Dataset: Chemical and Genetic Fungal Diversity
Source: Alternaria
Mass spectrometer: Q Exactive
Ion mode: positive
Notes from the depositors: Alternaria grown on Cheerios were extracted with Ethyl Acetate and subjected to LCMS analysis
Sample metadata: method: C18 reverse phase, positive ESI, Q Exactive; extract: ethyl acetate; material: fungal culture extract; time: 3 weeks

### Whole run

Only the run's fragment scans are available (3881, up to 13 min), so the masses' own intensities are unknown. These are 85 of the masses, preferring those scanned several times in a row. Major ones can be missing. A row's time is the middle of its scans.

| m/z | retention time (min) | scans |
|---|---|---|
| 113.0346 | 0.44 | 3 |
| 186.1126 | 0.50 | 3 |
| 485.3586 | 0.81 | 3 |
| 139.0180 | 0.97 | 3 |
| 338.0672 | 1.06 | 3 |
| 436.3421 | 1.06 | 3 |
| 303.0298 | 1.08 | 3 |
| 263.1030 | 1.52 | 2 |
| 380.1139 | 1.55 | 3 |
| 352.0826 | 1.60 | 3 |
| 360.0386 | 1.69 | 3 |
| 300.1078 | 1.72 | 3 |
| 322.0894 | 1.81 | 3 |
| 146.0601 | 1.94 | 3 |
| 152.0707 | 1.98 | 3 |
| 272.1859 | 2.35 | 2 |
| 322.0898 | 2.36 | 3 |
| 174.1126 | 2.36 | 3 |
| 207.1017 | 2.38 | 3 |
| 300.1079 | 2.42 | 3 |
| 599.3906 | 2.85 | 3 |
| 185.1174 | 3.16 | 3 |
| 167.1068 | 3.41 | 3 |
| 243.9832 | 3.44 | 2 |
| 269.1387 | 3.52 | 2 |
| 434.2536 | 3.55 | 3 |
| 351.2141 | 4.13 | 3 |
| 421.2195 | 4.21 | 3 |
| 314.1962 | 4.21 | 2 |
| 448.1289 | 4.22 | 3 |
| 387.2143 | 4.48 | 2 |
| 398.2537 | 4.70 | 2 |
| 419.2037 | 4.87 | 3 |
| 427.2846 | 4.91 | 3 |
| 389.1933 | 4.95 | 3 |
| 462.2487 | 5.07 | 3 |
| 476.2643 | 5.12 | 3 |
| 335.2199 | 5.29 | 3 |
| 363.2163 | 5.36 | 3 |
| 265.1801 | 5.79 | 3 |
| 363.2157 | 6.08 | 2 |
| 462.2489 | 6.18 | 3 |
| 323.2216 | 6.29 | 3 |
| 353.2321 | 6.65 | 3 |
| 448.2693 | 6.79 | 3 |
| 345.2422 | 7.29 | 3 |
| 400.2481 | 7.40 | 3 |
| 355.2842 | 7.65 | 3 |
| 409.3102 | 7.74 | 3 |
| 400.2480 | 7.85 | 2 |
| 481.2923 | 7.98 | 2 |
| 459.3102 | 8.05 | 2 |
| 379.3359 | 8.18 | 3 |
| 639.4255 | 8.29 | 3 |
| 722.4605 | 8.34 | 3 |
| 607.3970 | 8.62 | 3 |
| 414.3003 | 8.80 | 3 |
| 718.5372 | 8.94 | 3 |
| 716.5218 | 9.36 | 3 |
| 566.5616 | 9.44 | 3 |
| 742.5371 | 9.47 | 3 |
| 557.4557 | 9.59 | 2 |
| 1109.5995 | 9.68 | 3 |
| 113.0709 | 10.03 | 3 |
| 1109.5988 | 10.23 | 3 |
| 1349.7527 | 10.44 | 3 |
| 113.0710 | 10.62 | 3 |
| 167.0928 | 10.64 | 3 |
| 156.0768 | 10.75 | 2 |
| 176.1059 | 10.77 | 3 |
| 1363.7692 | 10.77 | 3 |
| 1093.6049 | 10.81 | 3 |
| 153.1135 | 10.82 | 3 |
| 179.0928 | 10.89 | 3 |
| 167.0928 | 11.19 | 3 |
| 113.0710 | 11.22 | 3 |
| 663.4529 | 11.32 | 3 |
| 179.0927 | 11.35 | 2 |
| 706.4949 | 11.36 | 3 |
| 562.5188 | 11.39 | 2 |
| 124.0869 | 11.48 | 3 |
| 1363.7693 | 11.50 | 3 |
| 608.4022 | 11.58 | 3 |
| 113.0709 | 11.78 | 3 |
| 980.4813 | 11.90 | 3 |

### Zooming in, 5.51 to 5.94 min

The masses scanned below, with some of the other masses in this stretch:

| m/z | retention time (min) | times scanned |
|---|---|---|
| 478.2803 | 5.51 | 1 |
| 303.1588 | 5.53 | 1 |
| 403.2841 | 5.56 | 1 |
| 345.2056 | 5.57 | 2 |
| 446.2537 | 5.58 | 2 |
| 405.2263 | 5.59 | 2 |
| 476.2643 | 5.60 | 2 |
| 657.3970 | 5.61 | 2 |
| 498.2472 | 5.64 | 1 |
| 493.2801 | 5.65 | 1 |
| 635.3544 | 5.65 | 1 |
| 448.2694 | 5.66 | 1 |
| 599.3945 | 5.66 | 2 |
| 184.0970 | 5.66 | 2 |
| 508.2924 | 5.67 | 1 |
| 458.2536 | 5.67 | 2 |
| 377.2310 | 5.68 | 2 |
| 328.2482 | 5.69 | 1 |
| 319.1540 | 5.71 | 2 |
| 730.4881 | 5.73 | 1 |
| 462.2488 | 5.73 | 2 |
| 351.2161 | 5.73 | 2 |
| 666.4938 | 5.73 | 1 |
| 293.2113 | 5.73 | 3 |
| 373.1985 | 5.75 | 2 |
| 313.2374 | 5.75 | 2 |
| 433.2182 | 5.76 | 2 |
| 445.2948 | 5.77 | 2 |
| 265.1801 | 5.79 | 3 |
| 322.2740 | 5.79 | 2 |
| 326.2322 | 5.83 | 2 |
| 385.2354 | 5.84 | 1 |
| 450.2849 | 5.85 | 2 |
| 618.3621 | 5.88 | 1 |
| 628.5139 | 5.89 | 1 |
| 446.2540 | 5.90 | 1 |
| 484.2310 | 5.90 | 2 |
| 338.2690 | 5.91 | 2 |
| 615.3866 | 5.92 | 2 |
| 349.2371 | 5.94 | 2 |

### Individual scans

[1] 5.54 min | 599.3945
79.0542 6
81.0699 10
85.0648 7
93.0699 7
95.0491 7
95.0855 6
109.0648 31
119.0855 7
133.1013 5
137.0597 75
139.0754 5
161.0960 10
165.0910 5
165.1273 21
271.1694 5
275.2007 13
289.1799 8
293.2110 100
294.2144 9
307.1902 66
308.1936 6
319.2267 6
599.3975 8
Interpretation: The ion is C36H55O7+.
Annotated peaks: 599.3975 C36H55O7+ (precursor); 319.2267 C20H31O3+; 307.1902 C18H27O4+; 293.2110 C18H29O3+; 289.1799 C18H25O3+; 275.2007 C18H27O2+; 271.1694 C18H23O2+; 165.1273 C11H17O+; 165.0910 C10H13O2+; 161.0960 C11H13O+; 139.0754 C8H11O2+; 137.0597 C8H9O2+; 119.0855 C9H11+; 109.0648 C7H9O+; 95.0855 C7H11+; 95.0491 C6H7O+; 93.0699 C7H9+; 85.0648 C5H9O+; 81.0699 C6H9+; 79.0542 C6H7+

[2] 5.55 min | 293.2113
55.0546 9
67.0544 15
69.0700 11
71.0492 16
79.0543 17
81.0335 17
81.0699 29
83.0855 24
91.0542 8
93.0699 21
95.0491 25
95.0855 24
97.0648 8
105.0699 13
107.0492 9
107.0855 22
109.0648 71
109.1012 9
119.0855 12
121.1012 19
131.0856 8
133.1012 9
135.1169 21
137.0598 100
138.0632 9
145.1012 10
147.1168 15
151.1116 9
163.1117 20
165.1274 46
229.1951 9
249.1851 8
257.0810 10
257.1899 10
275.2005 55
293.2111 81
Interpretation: The ion is C18H29O3+.
Annotated peaks: 293.2111 C18H29O3+ (precursor); 275.2005 C18H27O2+; 257.1899 C18H25O+; 249.1851 C16H25O2+; 229.1951 C17H25+; 165.1274 C11H17O+; 163.1117 C11H15O+; 151.1116 C10H15O+; 147.1168 C11H15+; 145.1012 C11H13+; 137.0598 C8H9O2+; 135.1169 C10H15+; 131.0856 C10H11+; 119.0855 C9H11+; 109.1012 C8H13+; 109.0648 C7H9O+; 107.0855 C8H11+; 107.0492 C7H7O+; 105.0699 C8H9+; 97.0648 C6H9O+; 95.0855 C7H11+; 95.0491 C6H7O+; 93.0699 C7H9+; 91.0542 C7H7+; 83.0855 C6H11+; 81.0699 C6H9+; 81.0335 C5H5O+; 79.0543 C6H7+; 71.0492 C4H7O+; 69.0700 C5H9+; 67.0544 C5H7+; 55.0546 C4H7+

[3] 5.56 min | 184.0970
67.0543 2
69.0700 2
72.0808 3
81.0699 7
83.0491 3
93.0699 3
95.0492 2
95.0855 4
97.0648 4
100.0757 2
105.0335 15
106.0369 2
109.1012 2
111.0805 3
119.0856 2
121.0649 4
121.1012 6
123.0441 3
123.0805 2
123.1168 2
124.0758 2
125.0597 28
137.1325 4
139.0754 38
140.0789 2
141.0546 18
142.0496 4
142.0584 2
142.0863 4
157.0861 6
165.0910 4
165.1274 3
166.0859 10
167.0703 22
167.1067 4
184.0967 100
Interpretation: The ion is C9H14NO3+.
Annotated peaks: 184.0967 C9H14NO3+ (precursor); 167.0703 C9H11O3+; 166.0859 C9H12NO2+; 157.0861 C8H13O3+; 142.0863 C7H12NO2+; 142.0496 C6H8NO3+; 141.0546 C7H9O3+; 139.0754 C8H11O2+; 125.0597 C7H9O2+; 124.0758 C7H10NO+; 123.0805 C8H11O+; 123.0441 C7H7O2+; 121.0649 C8H9O+; 111.0805 C7H11O+; 109.1012 C8H13+; 105.0335 C7H5O+; 100.0757 C5H10NO+; 97.0648 C6H9O+; 95.0855 C7H11+; 95.0492 C6H7O+; 93.0699 C7H9+; 83.0491 C5H7O+; 81.0699 C6H9+; 72.0808 C4H10N+; 69.0700 C5H9+; 67.0543 C5H7+

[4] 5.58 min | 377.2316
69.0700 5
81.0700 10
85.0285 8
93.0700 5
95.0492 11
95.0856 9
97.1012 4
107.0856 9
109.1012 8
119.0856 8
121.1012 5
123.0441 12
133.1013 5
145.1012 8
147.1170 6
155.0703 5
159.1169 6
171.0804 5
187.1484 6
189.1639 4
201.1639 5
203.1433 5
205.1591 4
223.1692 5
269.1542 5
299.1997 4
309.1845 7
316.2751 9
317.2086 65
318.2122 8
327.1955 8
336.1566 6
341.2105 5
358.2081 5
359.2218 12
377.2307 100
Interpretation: Ion formula probably C22H33O5+.
Annotated peaks: 377.2307 C22H33O5+ (precursor); 359.2218 C22H31O4+; 341.2105 C22H29O3+; 327.1955 C21H27O3+; 309.1845 C21H25O2+; 299.1997 C20H27O2+; 223.1692 C14H23O2+; 205.1591 C14H21O+; 203.1433 C14H19O+; 201.1639 C15H21+; 189.1639 C14H21+; 187.1484 C14H19+; 171.0804 C12H11O+; 159.1169 C12H15+; 155.0703 C8H11O3+; 147.1170 C11H15+; 145.1012 C11H13+; 123.0441 C7H7O2+; 119.0856 C9H11+; 109.1012 C8H13+; 107.0856 C8H11+; 97.1012 C7H13+; 95.0856 C7H11+; 95.0492 C6H7O+; 93.0700 C7H9+; 85.0285 C4H5O2+; 81.0700 C6H9+; 69.0700 C5H9+

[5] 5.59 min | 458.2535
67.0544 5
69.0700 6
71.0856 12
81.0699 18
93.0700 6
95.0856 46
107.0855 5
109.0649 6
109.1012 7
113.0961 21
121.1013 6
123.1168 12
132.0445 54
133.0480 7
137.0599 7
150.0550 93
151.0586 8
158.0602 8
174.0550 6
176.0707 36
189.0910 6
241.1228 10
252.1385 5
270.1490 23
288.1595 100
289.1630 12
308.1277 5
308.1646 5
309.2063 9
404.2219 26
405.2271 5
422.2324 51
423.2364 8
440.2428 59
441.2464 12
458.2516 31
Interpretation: The ion is C26H36NO6+.
Annotated peaks: 458.2516 C26H36NO6+ (precursor); 440.2428 C26H34NO5+; 422.2324 C26H32NO4+; 404.2219 C26H30NO3+; 309.2063 C18H29O4+; 308.1646 C20H22NO2+; 288.1595 C17H22NO3+; 270.1490 C17H20NO2+; 252.1385 C17H18NO+; 241.1228 C16H17O2+; 189.0910 C12H13O2+; 176.0707 C10H10NO2+; 174.0550 C10H8NO2+; 158.0602 C10H8NO+; 150.0550 C8H8NO2+; 137.0599 C8H9O2+; 132.0445 C8H6NO+; 123.1168 C9H15+; 113.0961 C7H13O+; 109.1012 C8H13+; 109.0649 C7H9O+; 107.0855 C8H11+; 95.0856 C7H11+; 93.0700 C7H9+; 81.0699 C6H9+; 71.0856 C5H11+; 69.0700 C5H9+; 67.0544 C5H7+

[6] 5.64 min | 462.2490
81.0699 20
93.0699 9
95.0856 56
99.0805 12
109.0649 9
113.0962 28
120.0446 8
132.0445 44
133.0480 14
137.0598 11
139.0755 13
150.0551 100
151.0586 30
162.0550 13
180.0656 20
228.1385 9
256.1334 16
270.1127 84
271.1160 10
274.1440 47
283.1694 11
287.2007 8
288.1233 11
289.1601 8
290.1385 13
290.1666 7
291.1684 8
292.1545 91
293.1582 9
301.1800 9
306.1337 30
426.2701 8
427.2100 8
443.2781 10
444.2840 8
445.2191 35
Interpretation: Ion formula probably C25H36NO7+.
Annotated peaks: 306.1337 C16H20NO5+; 301.1800 C19H25O3+; 292.1545 C16H22NO4+; 290.1385 C16H20NO4+; 288.1233 C16H18NO4+; 287.2007 C19H27O2+; 283.1694 C19H23O2+; 274.1440 C16H20NO3+; 270.1127 C16H16NO3+; 256.1334 C16H18NO2+; 228.1385 C15H18NO+; 180.0656 C9H10NO3+; 162.0550 C9H8NO2+; 150.0551 C8H8NO2+; 139.0755 C8H11O2+; 137.0598 C8H9O2+; 132.0445 C8H6NO+; 120.0446 C7H6NO+; 113.0962 C7H13O+; 109.0649 C7H9O+; 99.0805 C6H11O+; 95.0856 C7H11+; 93.0699 C7H9+; 81.0699 C6H9+

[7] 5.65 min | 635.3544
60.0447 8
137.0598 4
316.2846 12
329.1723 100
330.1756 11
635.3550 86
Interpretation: Ion formula probably C36H52NaO8+.
Annotated peaks: 635.3550 C36H52NaO8+ (precursor); 329.1723 C18H26NaO4+; 137.0598 C8H9O2+

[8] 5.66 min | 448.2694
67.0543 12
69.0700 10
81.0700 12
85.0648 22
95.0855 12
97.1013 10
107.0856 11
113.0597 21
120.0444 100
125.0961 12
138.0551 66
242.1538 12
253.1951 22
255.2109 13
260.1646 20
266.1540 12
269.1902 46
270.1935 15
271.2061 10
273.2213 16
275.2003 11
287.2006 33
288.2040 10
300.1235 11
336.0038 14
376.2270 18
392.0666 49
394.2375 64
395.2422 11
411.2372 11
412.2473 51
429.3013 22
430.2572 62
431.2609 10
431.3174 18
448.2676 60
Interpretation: The ion is C25H38NO6+.
Annotated peaks: 448.2676 C25H38NO6+ (precursor); 412.2473 C25H34NO4+; 394.2375 C25H32NO3+; 376.2270 C25H30NO2+; 287.2006 C19H27O2+; 275.2003 C18H27O2+; 273.2213 C19H29O+; 271.2061 C19H27O+; 269.1902 C19H25O+; 260.1646 C16H22NO2+; 255.2109 C19H27+; 253.1951 C19H25+; 242.1538 C16H20NO+; 138.0551 C7H8NO2+; 125.0961 C8H13O+; 120.0444 C7H6NO+; 113.0597 C6H9O2+; 107.0856 C8H11+; 97.1013 C7H13+; 95.0855 C7H11+; 85.0648 C5H9O+; 81.0700 C6H9+; 69.0700 C5H9+; 67.0543 C5H7+

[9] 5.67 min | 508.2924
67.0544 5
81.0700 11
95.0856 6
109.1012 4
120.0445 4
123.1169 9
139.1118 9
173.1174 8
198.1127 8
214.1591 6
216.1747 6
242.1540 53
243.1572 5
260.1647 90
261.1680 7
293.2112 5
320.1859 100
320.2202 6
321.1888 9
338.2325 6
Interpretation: Fragments with one fitting formula: 173.1174 C9H17O3+, 139.1118 C9H15O+, 123.1169 C9H15+, 95.0856 C7H11+, 81.0700 C6H9+.

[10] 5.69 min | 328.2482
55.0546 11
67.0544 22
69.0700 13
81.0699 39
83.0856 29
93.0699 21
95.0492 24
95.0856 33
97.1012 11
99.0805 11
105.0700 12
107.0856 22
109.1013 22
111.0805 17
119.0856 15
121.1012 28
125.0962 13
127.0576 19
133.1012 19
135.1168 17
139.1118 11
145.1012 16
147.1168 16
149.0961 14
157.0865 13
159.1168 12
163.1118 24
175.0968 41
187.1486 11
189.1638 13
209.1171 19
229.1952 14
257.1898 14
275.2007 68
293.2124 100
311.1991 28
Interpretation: Likely formula C18H30O4 ([M+NH4]+, ion C18H34NO4+).
Annotated peaks: 275.2007 C18H27O2+; 257.1898 C18H25O+; 229.1952 C17H25+; 175.0968 C8H15O4+; 163.1118 C11H15O+; 159.1168 C12H15+; 157.0865 C8H13O3+; 149.0961 C10H13O+; 147.1168 C11H15+; 145.1012 C11H13+; 139.1118 C9H15O+; 135.1168 C10H15+; 125.0962 C8H13O+; 119.0856 C9H11+; 111.0805 C7H11O+; 109.1013 C8H13+; 107.0856 C8H11+; 105.0700 C8H9+; 99.0805 C6H11O+; 97.1012 C7H13+; 95.0856 C7H11+; 95.0492 C6H7O+; 93.0699 C7H9+; 83.0856 C6H11+; 81.0699 C6H9+; 69.0700 C5H9+; 67.0544 C5H7+; 55.0546 C4H7+

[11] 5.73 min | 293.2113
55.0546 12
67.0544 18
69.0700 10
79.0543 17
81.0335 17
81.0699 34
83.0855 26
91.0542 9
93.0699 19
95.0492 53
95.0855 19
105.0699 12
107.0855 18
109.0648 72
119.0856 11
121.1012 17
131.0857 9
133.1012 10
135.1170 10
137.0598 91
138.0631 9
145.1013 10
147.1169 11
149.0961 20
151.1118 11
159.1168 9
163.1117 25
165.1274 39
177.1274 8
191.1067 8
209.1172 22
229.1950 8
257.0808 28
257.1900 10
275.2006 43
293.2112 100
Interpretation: The ion is C18H29O3+.
Annotated peaks: 293.2112 C18H29O3+ (precursor); 275.2006 C18H27O2+; 257.1900 C18H25O+; 229.1950 C17H25+; 209.1172 C12H17O3+; 191.1067 C12H15O2+; 177.1274 C12H17O+; 165.1274 C11H17O+; 163.1117 C11H15O+; 159.1168 C12H15+; 151.1118 C10H15O+; 149.0961 C10H13O+; 147.1169 C11H15+; 145.1013 C11H13+; 137.0598 C8H9O2+; 135.1170 C10H15+; 131.0857 C10H11+; 119.0856 C9H11+; 109.0648 C7H9O+; 107.0855 C8H11+; 105.0699 C8H9+; 95.0855 C7H11+; 95.0492 C6H7O+; 93.0699 C7H9+; 91.0542 C7H7+; 83.0855 C6H11+; 81.0699 C6H9+; 81.0335 C5H5O+; 79.0543 C6H7+; 69.0700 C5H9+; 67.0544 C5H7+; 55.0546 C4H7+

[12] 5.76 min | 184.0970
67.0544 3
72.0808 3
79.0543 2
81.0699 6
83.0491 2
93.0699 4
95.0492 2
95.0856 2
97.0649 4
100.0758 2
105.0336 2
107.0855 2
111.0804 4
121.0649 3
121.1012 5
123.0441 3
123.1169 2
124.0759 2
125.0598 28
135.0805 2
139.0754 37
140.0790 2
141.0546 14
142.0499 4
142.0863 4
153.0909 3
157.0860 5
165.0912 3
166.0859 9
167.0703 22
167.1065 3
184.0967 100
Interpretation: Likely formula C9H13NO3 ([M+H]+, ion C9H14NO3+).
Ranked candidates for C9H13NO3 [M+H]+: 3-Aipta, CC(=O)C1=C(O)C(C(C)C)NC1=O, p=20%; something else, p=80%
Annotated peaks: 184.0967 C9H14NO3+ (precursor); 167.0703 C9H11O3+; 166.0859 C9H12NO2+; 157.0860 C8H13O3+; 142.0863 C7H12NO2+; 142.0499 C6H8NO3+; 141.0546 C7H9O3+; 139.0754 C8H11O2+; 125.0598 C7H9O2+; 124.0759 C7H10NO+; 123.0441 C7H7O2+; 121.0649 C8H9O+; 111.0804 C7H11O+; 107.0855 C8H11+; 105.0336 C7H5O+; 100.0758 C5H10NO+; 97.0649 C6H9O+; 95.0856 C7H11+; 95.0492 C6H7O+; 93.0699 C7H9+; 83.0491 C5H7O+; 81.0699 C6H9+; 79.0543 C6H7+; 72.0808 C4H10N+; 67.0544 C5H7+

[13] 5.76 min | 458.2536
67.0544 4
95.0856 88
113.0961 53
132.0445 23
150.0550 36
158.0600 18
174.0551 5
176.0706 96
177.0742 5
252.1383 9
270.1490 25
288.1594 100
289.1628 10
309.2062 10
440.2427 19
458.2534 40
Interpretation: The ion is C26H36NO6+.
Annotated peaks: 458.2534 C26H36NO6+ (precursor); 440.2427 C26H34NO5+; 309.2062 C18H29O4+; 288.1594 C17H22NO3+; 270.1490 C17H20NO2+; 252.1383 C17H18NO+; 176.0706 C10H10NO2+; 174.0551 C10H8NO2+; 158.0600 C10H8NO+; 150.0550 C8H8NO2+; 132.0445 C8H6NO+; 113.0961 C7H13O+; 95.0856 C7H11+; 67.0544 C5H7+

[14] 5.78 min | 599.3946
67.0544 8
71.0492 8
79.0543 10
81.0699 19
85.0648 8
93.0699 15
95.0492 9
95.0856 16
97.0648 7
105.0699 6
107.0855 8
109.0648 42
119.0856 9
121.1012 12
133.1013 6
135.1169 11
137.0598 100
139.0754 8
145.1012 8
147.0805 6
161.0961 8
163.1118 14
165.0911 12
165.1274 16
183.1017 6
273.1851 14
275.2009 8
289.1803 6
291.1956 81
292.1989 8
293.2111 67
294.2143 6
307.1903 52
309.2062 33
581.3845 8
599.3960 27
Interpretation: The ion is C36H55O7+.
Annotated peaks: 599.3960 C36H55O7+ (precursor); 581.3845 C36H53O6+; 309.2062 C18H29O4+; 307.1903 C18H27O4+; 293.2111 C18H29O3+; 291.1956 C18H27O3+; 289.1803 C18H25O3+; 275.2009 C18H27O2+; 273.1851 C18H25O2+; 183.1017 C10H15O3+; 165.1274 C11H17O+; 165.0911 C10H13O2+; 163.1118 C11H15O+; 161.0961 C11H13O+; 147.0805 C10H11O+; 145.1012 C11H13+; 139.0754 C8H11O2+; 137.0598 C8H9O2+; 135.1169 C10H15+; 119.0856 C9H11+; 109.0648 C7H9O+; 107.0855 C8H11+; 105.0699 C8H9+; 97.0648 C6H9O+; 95.0856 C7H11+; 95.0492 C6H7O+; 93.0699 C7H9+; 85.0648 C5H9O+; 81.0699 C6H9+; 79.0543 C6H7+; 71.0492 C4H7O+; 67.0544 C5H7+

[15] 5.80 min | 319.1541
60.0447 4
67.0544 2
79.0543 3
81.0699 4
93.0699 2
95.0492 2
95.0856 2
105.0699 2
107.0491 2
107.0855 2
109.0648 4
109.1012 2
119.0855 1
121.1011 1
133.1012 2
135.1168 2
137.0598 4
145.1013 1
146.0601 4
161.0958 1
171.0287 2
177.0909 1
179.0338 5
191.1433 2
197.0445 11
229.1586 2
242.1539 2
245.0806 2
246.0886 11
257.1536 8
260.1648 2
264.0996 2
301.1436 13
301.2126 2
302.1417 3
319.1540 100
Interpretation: The ion is C18H23O5+.
Annotated peaks: 319.1540 C18H23O5+ (precursor); 301.1436 C18H21O4+; 264.0996 C14H16O5+•; 257.1536 C17H21O2+; 246.0886 C14H14O4+•; 245.0806 C14H13O4+; 229.1586 C16H21O+; 197.0445 C9H9O5+; 191.1433 C13H19O+; 179.0338 C9H7O4+; 177.0909 C11H13O2+; 171.0287 C7H7O5+; 161.0958 C11H13O+; 145.1013 C11H13+; 137.0598 C8H9O2+; 135.1168 C10H15+; 119.0855 C9H11+; 109.1012 C8H13+; 109.0648 C7H9O+; 107.0855 C8H11+; 107.0491 C7H7O+; 105.0699 C8H9+; 95.0856 C7H11+; 95.0492 C6H7O+; 93.0699 C7H9+; 81.0699 C6H9+; 79.0543 C6H7+; 67.0544 C5H7+

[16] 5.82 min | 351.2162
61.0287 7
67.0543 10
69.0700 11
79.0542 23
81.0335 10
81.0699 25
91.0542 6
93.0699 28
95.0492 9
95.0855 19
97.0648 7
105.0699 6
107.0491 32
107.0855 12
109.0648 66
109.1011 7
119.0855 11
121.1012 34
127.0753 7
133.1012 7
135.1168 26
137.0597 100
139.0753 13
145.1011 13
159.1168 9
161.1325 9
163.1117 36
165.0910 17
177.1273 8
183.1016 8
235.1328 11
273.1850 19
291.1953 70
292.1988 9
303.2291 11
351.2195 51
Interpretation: Mass differences fit C2H4O2 to 291.1953. Formula candidates: C20H31O5+, score 0.81. Assuming C20H31O5+: peaks explained: 291.1953 C18H27O3+, 273.1850 C18H25O2+, 235.1328 C14H19O3+, 183.1016 C10H15O3+, 177.1273 C12H17O+, 165.0910 C10H13O2+, 163.1117 C11H15O+, 161.1325 C12H17+, 159.1168 C12H15+, 145.1011 C11H13+, 139.0753 C8H11O2+, 137.0597 C8H9O2+, 135.1168 C10H15+, 127.0753 C7H11O2+, 119.0855 C9H11+, 109.1011 C8H13+, 109.0648 C7H9O+, 107.0855 C8H11+, 107.0491 C7H7O+, 105.0699 C8H9+, 97.0648 C6H9O+, 95.0855 C7H11+, 95.0492 C6H7O+, 93.0699 C7H9+, 91.0542 C7H7+, 81.0699 C6H9+, 81.0335 C5H5O+, 79.0542 C6H7+, 69.0700 C5H9+, 67.0543 C5H7+, 61.0287 C2H5O2+. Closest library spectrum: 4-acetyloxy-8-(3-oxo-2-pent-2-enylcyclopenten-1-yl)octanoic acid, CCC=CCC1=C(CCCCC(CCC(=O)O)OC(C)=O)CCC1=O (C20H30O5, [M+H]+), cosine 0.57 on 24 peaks; too weak to name it. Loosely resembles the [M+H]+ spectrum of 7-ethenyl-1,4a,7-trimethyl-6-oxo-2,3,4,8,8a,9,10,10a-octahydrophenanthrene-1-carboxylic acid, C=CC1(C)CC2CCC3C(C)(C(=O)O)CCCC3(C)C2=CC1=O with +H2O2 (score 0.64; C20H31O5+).

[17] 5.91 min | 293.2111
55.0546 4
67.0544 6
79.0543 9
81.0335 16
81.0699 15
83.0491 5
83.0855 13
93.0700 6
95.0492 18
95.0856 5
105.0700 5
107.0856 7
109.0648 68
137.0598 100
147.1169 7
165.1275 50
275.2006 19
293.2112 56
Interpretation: The ion is C18H29O3+.
Annotated peaks: 293.2112 C18H29O3+ (precursor); 275.2006 C18H27O2+; 165.1275 C11H17O+; 147.1169 C11H15+; 137.0598 C8H9O2+; 109.0648 C7H9O+; 107.0856 C8H11+; 105.0700 C8H9+; 95.0856 C7H11+; 95.0492 C6H7O+; 93.0700 C7H9+; 83.0855 C6H11+; 83.0491 C5H7O+; 81.0699 C6H9+; 81.0335 C5H5O+; 79.0543 C6H7+; 67.0544 C5H7+; 55.0546 C4H7+

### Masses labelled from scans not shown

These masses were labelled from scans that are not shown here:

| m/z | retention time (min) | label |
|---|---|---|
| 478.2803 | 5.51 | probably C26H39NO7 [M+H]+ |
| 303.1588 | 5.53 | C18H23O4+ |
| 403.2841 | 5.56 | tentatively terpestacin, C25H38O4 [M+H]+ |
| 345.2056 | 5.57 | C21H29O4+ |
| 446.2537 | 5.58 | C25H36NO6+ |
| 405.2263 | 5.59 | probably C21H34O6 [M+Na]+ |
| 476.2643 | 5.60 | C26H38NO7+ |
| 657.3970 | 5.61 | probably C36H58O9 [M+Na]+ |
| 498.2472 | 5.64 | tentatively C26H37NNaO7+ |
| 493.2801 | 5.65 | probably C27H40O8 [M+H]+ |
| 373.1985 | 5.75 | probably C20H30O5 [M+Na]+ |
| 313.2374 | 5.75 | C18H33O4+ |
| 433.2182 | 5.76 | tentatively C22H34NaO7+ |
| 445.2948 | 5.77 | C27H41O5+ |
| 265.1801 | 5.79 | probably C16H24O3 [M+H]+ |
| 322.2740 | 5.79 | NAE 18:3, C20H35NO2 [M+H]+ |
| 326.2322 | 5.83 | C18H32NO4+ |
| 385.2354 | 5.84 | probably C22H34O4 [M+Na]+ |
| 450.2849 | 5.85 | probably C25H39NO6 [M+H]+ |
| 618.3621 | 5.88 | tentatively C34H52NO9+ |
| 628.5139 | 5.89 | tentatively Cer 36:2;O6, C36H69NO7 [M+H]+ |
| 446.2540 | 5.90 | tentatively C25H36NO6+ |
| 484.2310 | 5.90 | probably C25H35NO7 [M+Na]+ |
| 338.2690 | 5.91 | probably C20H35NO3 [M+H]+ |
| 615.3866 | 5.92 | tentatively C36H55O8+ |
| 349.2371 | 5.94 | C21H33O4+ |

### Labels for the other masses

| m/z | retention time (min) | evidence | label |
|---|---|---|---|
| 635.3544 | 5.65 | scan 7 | tentatively C36H52NaO8+ |
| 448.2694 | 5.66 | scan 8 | C25H38NO6+ |
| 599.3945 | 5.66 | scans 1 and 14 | C36H55O7+ |
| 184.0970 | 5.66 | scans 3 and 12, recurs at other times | probably C9H13NO3 [M+H]+ (perhaps background, or a peak's tail) |
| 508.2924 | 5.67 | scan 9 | unlabelled |
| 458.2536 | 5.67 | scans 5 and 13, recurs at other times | C26H36NO6+ (perhaps background, or a peak's tail) |
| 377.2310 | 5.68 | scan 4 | tentatively C22H33O5+ |
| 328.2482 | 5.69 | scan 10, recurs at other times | probably C18H30O4 [M+NH4]+ (perhaps background, or a peak's tail) |
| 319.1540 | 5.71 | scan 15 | C18H23O5+ |
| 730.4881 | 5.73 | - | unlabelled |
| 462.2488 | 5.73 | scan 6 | tentatively C25H36NO7+ |
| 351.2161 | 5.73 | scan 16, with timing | probably [M+H]+ of the molecule that gives 373.1985 (C20H30O5) |
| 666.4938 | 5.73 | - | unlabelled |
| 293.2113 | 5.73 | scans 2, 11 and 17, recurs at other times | C18H29O3+ (perhaps background, or a peak's tail) |

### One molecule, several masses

- At 5.75 min, 2 masses probably come from one molecule, C20H30O5: 373.1985 [M+Na]+ and 351.2161 [M+H]+.